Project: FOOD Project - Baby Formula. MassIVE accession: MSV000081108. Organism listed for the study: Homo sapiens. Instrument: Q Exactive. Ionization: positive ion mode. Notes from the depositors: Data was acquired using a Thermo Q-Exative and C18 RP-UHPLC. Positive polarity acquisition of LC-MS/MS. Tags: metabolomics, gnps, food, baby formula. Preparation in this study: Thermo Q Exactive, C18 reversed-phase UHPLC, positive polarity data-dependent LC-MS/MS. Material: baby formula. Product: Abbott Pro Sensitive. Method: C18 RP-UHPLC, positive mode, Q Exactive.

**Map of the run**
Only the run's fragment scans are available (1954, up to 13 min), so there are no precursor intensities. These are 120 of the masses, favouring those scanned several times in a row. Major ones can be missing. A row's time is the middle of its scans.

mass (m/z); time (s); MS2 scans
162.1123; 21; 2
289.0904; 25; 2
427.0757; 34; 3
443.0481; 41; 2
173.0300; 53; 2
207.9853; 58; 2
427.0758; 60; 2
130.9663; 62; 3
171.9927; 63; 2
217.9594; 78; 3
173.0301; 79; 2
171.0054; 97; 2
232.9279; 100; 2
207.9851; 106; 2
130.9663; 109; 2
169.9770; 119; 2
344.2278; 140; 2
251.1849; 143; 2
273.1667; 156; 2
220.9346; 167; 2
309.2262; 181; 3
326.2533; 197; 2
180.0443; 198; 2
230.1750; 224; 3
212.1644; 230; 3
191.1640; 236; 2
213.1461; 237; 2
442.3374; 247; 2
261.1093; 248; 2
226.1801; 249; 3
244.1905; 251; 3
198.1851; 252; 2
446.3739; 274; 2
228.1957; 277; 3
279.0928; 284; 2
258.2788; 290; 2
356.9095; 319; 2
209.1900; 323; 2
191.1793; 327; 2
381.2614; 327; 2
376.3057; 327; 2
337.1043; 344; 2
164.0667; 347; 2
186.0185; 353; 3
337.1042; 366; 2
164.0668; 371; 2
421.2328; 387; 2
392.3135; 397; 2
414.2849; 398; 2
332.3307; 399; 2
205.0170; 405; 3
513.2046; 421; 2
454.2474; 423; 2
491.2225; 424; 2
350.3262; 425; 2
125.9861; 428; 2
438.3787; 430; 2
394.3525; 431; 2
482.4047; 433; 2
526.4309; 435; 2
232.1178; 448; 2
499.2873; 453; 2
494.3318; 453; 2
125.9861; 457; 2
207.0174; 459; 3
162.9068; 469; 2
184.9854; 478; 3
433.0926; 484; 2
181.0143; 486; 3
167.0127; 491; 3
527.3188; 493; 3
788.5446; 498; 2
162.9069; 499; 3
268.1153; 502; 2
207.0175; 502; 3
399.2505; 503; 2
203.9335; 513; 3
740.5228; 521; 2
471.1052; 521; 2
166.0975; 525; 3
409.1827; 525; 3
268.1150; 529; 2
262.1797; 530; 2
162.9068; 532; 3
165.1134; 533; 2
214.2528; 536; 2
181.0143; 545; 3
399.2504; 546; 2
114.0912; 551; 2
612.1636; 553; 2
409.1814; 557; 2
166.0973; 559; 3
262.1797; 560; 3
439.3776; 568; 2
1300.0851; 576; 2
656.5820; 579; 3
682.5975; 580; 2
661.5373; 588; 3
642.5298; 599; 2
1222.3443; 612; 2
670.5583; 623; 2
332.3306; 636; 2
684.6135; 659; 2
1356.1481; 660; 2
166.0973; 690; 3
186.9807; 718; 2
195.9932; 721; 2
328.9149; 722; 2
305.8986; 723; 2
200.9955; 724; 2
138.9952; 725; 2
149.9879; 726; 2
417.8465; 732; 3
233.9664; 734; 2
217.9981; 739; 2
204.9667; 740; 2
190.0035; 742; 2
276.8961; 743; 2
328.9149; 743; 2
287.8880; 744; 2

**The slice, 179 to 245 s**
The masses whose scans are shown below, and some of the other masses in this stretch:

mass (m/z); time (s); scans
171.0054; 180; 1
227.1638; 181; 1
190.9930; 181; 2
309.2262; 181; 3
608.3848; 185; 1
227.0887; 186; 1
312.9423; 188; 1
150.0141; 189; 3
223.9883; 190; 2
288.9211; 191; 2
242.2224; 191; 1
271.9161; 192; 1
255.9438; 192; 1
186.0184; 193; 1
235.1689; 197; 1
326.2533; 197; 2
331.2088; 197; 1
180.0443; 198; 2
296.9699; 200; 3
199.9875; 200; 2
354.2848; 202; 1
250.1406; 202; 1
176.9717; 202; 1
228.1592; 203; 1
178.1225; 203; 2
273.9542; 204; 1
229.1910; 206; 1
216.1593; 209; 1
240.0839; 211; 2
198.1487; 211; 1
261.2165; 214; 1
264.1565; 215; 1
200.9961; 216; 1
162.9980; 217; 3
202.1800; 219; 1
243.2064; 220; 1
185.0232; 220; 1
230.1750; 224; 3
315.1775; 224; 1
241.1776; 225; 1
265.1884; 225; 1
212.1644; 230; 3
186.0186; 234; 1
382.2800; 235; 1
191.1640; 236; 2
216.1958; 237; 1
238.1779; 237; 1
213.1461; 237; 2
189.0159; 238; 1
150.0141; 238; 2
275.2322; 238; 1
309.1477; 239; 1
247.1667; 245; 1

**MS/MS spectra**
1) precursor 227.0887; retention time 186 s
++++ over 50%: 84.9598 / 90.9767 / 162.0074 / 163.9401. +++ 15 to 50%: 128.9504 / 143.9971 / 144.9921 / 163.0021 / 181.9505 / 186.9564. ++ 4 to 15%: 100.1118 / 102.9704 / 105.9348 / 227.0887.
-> Unknown.

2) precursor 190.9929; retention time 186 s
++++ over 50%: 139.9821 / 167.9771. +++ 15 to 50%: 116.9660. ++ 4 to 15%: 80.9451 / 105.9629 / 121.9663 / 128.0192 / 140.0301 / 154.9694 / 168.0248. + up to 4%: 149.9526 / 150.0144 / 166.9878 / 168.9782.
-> Reads as inorganic or metal-containing ion. Confidence 0.80.

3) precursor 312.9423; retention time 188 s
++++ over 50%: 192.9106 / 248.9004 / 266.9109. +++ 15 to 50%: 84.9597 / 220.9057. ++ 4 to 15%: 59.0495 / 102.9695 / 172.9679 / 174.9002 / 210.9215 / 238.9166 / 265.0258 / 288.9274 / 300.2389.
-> Reads as inorganic or metal-containing ion. Confidence 0.80.

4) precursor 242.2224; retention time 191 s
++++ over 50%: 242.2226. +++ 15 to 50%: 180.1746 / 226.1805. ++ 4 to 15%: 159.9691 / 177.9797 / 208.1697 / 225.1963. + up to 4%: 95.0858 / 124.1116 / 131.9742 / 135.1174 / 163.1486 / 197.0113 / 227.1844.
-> Mass differences fit NH3 to 225.1963. Small ions: 124.1116 C8H14N+.

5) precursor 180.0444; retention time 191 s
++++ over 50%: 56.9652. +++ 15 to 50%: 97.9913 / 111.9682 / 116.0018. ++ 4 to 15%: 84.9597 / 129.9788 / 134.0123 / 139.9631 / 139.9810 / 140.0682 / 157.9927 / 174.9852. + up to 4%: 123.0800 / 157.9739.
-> Reads as calcium adduct ion (CaC6H10N3O+). Confidence 0.52.

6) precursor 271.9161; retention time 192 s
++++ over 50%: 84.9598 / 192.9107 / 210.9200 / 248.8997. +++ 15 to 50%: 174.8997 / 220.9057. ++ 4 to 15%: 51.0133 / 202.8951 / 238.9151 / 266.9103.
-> Reads as inorganic or metal-containing ion. Confidence 0.80.

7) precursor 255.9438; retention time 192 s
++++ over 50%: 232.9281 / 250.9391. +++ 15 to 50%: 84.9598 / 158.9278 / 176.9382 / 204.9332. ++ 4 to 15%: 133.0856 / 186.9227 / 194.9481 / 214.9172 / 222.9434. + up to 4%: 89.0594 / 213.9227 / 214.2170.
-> Reads as inorganic or metal-containing ion. Confidence 0.80.

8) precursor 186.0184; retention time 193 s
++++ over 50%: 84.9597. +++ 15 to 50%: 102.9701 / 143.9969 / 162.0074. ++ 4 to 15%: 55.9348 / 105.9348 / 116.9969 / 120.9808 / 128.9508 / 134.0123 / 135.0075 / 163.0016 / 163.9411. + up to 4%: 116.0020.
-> Reads as calcium adduct ion (CaC4H8N3O3+). Confidence 0.61.

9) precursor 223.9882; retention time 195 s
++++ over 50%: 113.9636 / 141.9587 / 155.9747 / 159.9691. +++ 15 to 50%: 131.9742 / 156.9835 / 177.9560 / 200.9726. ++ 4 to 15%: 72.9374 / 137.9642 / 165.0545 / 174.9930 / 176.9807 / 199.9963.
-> Reads as inorganic or metal-containing ion. Confidence 0.80.

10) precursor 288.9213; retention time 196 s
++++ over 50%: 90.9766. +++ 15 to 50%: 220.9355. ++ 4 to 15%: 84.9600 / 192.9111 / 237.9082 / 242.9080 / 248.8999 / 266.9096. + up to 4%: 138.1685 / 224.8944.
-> Reads as inorganic or metal-containing ion. Confidence 0.80.

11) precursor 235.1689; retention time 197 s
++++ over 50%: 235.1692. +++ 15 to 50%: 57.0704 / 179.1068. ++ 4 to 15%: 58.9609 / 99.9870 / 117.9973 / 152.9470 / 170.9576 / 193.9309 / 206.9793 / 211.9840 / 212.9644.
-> Likely formula C15H22O2 ([M+H]+, ion C15H23O2+).

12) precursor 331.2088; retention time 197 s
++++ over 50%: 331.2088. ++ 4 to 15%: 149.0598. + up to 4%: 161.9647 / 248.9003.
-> Ion formula C15H32NaO6+; adduct and structure open. This ion alone may not settle the call.

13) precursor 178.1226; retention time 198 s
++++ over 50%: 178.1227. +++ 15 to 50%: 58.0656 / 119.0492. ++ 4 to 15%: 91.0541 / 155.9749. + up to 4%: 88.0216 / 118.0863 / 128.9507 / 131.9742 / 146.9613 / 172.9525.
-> Ion formula C11H16NO+; adduct and structure open. This scan alone may not settle the call. Confidence 0.98.
Peak assignments:
  178.1227 = precursor
  119.0492 = C8H7O+ loss of C3H9N
  91.0541 = C7H7+ loss of C4H9NO
  58.0656 = C3H8N+
Chance of each structure for C11H16NO [M]+:
  (2-formylphenyl)methyl-trimethylazanium, C[N+](C)(C)Cc1ccccc1C=O (25%)
  trimethyl(phenacyl)azanium, C[N+](C)(C)CC(=O)c1ccccc1 (15%)
  (3-formylphenyl)methyl-trimethylazanium, C[N+](C)(C)Cc1cccc(C=O)c1 (9%)
  (4-formylphenyl)methyl-trimethylazanium, C[N+](C)(C)Cc1ccc(C=O)cc1 (6%)
  none of these (45%)

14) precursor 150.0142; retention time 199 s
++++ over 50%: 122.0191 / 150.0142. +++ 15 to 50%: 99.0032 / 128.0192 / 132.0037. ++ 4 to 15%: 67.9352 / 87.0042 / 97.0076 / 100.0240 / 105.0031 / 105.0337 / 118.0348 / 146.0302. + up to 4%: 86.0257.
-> Mass differences fit H2O to 132.0037, CO to 122.0191.

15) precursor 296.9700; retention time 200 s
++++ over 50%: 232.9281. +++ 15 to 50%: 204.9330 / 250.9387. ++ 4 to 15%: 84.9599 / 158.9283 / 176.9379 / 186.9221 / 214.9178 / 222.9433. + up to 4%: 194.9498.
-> Reads as inorganic or metal-containing ion. Confidence 0.80.

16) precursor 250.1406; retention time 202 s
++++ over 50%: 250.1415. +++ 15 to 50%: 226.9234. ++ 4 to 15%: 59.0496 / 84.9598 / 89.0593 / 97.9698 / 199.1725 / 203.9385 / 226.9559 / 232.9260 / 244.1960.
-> Ion formula C12H21NNaO3+; adduct and structure open. This ion alone may not settle the call.

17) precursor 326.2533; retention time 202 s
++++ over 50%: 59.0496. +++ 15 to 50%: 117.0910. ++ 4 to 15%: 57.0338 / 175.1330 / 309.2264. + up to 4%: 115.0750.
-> [M+NH4]+ of C15H32O6, probably PPG (5), CC(O)COC(C)COC(C)COC(C)COC(C)CO. Confidence 0.71. Class: Organooxygen compounds.
Peak assignments:
  309.2264 = C15H33O6+ loss of NH3
  175.1330 = C9H19O3+
  117.0910 = C6H13O2+
  59.0496 = C3H7O+
  57.0338 = C3H5O+
Chance of each structure for C15H32O6 [M+NH4]+:
  PPG (5), CC(O)COC(C)COC(C)COC(C)COC(C)CO (71%)
  OCCCOCCCOCCCOCCCOCCCO (9%)
  CC(O)COCC(C)OC(C)COCC(C)OC(C)CO (3%)
  none of these (17%)

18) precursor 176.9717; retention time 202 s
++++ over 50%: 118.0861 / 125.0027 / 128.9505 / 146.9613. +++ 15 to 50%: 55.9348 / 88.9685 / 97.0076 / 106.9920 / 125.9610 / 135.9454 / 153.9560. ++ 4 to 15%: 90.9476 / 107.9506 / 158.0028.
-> Reads as inorganic or metal-containing ion. Confidence 0.80.

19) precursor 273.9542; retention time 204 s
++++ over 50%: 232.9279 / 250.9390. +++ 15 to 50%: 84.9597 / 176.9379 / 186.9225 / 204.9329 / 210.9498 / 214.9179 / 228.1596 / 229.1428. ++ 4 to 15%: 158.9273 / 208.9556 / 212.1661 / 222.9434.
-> Reads as inorganic or metal-containing ion. Confidence 0.80.

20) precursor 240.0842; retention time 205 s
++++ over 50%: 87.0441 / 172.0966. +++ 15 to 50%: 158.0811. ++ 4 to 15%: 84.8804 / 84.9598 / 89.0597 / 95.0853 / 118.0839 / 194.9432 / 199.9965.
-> Small ions: 158.0811 C7H12NO3+, 89.0597 C4H9O2+, 87.0441 C4H7O2+. Candidate ion formulas, none certain: C9H15NNaO5+ 0.17.

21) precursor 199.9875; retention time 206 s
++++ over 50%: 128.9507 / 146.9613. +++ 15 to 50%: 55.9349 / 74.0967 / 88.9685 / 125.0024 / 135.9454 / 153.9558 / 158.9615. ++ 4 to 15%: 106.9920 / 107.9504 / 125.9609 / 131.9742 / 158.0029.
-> Reads as inorganic or metal-containing ion. Confidence 0.80.

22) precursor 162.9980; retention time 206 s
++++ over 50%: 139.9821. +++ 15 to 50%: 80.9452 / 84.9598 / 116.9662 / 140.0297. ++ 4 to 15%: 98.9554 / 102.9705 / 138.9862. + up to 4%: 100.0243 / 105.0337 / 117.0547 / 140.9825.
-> Reads as inorganic or metal-containing ion. Confidence 0.80.

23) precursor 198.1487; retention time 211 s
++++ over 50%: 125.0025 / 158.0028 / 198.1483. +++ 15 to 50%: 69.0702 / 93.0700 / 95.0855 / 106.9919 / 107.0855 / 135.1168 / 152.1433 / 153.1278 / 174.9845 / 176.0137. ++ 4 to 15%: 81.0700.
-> Tentative composition C11H20NO2+.

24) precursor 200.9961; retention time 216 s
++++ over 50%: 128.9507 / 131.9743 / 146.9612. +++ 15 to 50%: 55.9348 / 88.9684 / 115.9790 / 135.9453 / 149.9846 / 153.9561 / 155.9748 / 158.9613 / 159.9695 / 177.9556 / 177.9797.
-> Reads as inorganic or metal-containing ion. Confidence 0.80.

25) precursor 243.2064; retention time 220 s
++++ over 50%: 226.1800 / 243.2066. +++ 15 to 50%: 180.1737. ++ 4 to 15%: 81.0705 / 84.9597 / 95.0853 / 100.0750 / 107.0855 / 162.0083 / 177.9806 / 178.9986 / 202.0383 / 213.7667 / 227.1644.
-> Tentative composition C13H27N2O2+. Confidence 0.76.
Peak assignments:
  243.2066 = precursor
  226.1800 = C13H24NO2+ loss of NH3
  180.1737 = C12H22N+ loss of CH5NO2
  107.0855 = C8H11+
  100.0750 = C5H10NO+
  95.0853 = C7H11+
  81.0705 = C6H9+

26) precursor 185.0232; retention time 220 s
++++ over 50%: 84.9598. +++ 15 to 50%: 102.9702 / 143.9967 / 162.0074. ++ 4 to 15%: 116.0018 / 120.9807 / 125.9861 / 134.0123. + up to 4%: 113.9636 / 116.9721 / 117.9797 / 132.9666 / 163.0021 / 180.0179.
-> Reads as calcium adduct ion (CaC5H9N2O3+). Confidence 0.93.

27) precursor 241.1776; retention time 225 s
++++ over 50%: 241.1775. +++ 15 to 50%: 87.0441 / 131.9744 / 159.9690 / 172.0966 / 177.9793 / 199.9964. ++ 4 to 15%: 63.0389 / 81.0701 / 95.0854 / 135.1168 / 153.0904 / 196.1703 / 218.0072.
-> Unassigned.

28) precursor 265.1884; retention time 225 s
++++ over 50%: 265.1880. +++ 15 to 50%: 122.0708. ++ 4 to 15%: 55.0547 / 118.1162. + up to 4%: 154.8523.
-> Likely formula C13H26N2O2 ([M+Na]+, ion C13H26N2NaO2+). Confidence 0.81. Class: Fatty Acyls. This ion alone may not settle the call.
Peak assignments:
  265.1880 = precursor
  55.0547 = C4H7+

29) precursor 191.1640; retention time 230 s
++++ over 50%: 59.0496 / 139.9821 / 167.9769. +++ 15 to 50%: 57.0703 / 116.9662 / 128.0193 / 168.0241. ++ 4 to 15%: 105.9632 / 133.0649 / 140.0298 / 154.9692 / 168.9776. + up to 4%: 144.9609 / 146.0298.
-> Likely formula C10H22O3 ([M+H]+, ion C10H23O3+). Some main peaks are unassigned, so the spectrum may be mixed.

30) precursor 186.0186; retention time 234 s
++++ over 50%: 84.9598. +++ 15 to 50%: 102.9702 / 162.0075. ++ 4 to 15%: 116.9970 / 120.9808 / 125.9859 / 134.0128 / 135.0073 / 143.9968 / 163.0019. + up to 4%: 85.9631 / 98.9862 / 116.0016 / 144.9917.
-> Reads as calcium adduct ion (CaC4H8N3O3+). Confidence 0.61.

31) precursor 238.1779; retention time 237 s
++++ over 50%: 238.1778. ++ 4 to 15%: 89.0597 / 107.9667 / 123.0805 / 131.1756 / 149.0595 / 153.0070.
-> Ion formula C12H25NNaO2+; adduct and structure open. This ion alone may not settle the call.

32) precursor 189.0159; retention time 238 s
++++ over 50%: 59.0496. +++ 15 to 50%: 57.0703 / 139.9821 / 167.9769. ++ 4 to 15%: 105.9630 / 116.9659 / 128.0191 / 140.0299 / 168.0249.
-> Reads as inorganic or metal-containing ion. Confidence 0.80.

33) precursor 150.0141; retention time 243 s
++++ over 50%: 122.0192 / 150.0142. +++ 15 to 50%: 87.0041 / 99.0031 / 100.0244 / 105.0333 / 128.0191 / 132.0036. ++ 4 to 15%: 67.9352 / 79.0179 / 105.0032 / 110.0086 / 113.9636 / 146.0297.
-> Mass differences fit H2O to 132.0036, CO to 122.0192. Small ions: 79.0179 C5H3O+.

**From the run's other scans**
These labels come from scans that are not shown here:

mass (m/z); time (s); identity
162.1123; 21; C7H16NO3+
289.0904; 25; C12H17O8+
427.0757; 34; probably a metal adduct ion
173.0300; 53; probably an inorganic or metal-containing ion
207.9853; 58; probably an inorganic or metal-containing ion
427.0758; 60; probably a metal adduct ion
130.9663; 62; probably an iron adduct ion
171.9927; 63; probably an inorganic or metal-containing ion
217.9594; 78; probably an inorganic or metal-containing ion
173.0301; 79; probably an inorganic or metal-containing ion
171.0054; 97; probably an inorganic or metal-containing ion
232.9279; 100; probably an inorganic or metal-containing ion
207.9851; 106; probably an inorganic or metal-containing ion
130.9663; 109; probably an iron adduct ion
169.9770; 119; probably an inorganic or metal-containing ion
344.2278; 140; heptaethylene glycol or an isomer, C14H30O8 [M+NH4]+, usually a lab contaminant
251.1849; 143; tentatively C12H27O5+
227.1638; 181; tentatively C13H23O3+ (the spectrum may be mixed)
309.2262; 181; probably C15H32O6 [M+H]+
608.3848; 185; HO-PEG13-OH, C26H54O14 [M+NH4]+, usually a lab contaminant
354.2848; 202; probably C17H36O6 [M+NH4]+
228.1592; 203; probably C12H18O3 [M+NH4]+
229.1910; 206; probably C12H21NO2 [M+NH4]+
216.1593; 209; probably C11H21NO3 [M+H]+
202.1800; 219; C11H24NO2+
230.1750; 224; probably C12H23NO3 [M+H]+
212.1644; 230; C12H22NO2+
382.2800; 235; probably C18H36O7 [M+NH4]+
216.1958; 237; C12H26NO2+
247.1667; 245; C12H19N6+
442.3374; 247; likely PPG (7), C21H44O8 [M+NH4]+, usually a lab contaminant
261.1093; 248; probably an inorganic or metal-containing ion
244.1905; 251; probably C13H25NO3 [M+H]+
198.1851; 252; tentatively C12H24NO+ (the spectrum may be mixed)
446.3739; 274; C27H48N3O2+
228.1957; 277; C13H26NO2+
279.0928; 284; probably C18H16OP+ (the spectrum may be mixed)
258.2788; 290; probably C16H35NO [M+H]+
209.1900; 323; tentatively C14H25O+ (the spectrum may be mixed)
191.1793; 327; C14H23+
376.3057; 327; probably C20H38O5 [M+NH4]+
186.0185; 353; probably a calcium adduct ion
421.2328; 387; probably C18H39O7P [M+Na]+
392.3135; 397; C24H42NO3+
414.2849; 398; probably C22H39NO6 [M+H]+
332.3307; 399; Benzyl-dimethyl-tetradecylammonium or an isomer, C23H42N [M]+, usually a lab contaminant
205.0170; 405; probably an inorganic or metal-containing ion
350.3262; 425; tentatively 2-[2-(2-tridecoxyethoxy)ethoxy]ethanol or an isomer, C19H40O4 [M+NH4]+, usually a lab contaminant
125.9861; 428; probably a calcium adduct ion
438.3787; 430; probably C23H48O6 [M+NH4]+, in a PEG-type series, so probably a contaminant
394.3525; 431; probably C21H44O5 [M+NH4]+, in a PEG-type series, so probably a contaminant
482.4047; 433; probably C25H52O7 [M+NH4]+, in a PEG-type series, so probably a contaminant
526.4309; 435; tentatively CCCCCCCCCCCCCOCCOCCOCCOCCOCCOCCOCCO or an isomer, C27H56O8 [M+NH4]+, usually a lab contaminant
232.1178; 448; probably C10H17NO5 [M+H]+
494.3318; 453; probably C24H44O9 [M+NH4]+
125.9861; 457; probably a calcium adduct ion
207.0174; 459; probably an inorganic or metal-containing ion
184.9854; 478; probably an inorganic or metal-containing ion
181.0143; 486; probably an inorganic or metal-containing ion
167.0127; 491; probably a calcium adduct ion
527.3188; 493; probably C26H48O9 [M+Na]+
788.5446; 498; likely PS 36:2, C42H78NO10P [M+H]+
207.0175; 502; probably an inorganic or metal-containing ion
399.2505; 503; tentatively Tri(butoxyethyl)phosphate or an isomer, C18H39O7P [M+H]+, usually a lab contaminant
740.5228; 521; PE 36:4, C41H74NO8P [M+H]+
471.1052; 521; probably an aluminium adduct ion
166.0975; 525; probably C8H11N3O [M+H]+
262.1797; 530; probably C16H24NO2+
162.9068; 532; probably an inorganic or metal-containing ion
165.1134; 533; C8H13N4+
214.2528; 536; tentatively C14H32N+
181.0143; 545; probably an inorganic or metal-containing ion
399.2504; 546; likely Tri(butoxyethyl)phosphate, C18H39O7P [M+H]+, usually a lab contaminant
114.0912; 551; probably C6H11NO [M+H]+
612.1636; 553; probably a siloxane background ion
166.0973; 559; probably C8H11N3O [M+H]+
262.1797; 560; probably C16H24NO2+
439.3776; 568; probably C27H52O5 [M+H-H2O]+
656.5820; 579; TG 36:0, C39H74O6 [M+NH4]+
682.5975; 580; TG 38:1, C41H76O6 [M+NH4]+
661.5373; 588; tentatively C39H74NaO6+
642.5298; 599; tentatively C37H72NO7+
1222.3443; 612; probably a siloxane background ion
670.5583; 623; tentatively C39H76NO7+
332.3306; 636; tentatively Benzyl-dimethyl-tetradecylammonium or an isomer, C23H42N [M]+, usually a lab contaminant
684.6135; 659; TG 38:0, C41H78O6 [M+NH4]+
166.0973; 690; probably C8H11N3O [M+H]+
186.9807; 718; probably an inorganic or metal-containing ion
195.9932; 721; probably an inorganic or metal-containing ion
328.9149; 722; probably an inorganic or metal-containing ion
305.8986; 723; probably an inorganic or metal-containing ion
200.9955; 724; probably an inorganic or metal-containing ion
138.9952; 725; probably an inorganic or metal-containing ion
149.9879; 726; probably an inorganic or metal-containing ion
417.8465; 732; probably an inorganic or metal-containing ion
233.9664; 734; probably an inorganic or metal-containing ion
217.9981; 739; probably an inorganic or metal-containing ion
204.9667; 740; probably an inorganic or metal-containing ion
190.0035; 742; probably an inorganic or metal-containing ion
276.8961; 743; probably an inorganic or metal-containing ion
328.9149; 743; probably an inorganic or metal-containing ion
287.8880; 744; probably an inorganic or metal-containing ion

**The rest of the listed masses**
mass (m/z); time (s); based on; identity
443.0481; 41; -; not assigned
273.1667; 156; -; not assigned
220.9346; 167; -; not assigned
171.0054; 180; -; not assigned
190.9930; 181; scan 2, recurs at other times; probably an inorganic or metal-containing ion (perhaps background, or a peak's tail)
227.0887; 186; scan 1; not assigned
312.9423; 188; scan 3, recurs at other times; probably an inorganic or metal-containing ion (perhaps background, or a peak's tail)
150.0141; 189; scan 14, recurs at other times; not assigned (perhaps background, or a peak's tail)
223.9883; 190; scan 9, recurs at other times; probably an inorganic or metal-containing ion (perhaps background, or a peak's tail)
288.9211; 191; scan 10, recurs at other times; probably an inorganic or metal-containing ion (perhaps background, or a peak's tail)
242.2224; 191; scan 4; not assigned
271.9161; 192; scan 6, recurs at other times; probably an inorganic or metal-containing ion (perhaps background, or a peak's tail)
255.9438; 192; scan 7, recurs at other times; probably an inorganic or metal-containing ion (perhaps background, or a peak's tail)
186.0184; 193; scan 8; probably a calcium adduct ion
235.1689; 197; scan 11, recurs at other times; probably C15H22O2 [M+H]+ (perhaps background, or a peak's tail)
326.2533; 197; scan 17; likely PPG (5), C15H32O6 [M+NH4]+, usually a lab contaminant
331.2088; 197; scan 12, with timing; probably [M+Na]+ of the molecule that gives 326.2533 (likely PPG (5)), usually a lab contaminant
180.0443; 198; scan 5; probably a calcium adduct ion
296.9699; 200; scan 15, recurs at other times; probably an inorganic or metal-containing ion (perhaps background, or a peak's tail)
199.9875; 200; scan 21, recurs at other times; probably an inorganic or metal-containing ion (perhaps background, or a peak's tail)
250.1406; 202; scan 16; probably C12H21NNaO3+
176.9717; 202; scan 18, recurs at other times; probably an inorganic or metal-containing ion (perhaps background, or a peak's tail)
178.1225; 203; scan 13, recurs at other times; probably C11H16NO+ (perhaps background, or a peak's tail)
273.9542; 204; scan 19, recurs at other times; probably an inorganic or metal-containing ion (perhaps background, or a peak's tail)
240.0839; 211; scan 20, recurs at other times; not assigned (perhaps background, or a peak's tail)
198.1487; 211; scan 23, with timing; probably [M+H-H2O]+ of the molecule that gives 216.1593 (C11H21NO3)
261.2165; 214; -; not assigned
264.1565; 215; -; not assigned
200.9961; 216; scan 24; probably an inorganic or metal-containing ion
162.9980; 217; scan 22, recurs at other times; probably an inorganic or metal-containing ion (perhaps background, or a peak's tail)
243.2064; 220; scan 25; tentatively C13H27N2O2+
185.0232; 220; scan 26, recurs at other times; probably a calcium adduct ion (perhaps background, or a peak's tail)
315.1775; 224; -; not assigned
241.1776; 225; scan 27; not assigned
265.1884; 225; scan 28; probably C13H26N2O2 [M+Na]+
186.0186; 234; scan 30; probably a calcium adduct ion
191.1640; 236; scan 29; probably C10H22O3 [M+H]+ (the spectrum may be mixed)
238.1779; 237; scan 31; probably C12H25NNaO2+
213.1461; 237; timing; probably [M+Na]+ of the molecule that gives 191.1640 (C10H22O3)
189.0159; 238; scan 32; probably an inorganic or metal-containing ion
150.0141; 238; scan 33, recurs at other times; not assigned (perhaps background, or a peak's tail)
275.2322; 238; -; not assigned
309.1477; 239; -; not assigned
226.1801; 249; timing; probably [M+H-H2O]+ of the molecule that gives 244.1905 (C13H25NO3)
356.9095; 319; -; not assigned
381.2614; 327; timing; probably [M+Na]+ of the molecule that gives 376.3057 (C20H38O5)
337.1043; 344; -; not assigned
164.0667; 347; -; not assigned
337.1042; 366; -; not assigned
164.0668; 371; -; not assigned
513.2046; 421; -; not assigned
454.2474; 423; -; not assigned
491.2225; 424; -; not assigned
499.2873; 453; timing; probably [M+Na]+ of the molecule that gives 494.3318 (C24H44O9)
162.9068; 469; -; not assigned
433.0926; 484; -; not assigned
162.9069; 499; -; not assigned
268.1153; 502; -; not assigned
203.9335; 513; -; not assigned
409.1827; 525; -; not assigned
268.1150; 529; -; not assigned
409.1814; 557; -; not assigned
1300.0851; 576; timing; probably [2M+Na]+ of the molecule that gives 656.5820 (TG 36:0)
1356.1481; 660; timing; probably [2M+Na]+ of the molecule that gives 684.6135 (TG 38:0)

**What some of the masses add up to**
- At 197 s, 2 masses probably come from one molecule, likely PPG (5) (C15H32O6), usually a lab contaminant: 326.2533 [M+NH4]+ and 331.2088 [M+Na]+.
- At 209 s, 2 masses probably come from one molecule, C11H21NO3: 216.1593 [M+H]+ and 198.1487 [M+H-H2O]+.
- At 236 s, 2 masses probably come from one molecule, C10H22O3: 191.1640 [M+H]+ and 213.1461 [M+Na]+.
- At 251 s, 2 masses probably come from one molecule, C13H25NO3: 244.1905 [M+H]+ and 226.1801 [M+H-H2O]+.
- At 327 s, 2 masses probably come from one molecule, C20H38O5: 376.3057 [M+NH4]+ and 381.2614 [M+Na]+.
- At 453 s, 2 masses probably come from one molecule, C24H44O9: 494.3318 [M+NH4]+ and 499.2873 [M+Na]+.
- At 579 s, 2 masses probably come from one molecule, TG 36:0 (C39H74O6): 656.5820 [M+NH4]+ and 1300.0851 [2M+Na]+.
- At 659 s, 2 masses probably come from one molecule, TG 38:0 (C41H78O6): 684.6135 [M+NH4]+ and 1356.1481 [2M+Na]+.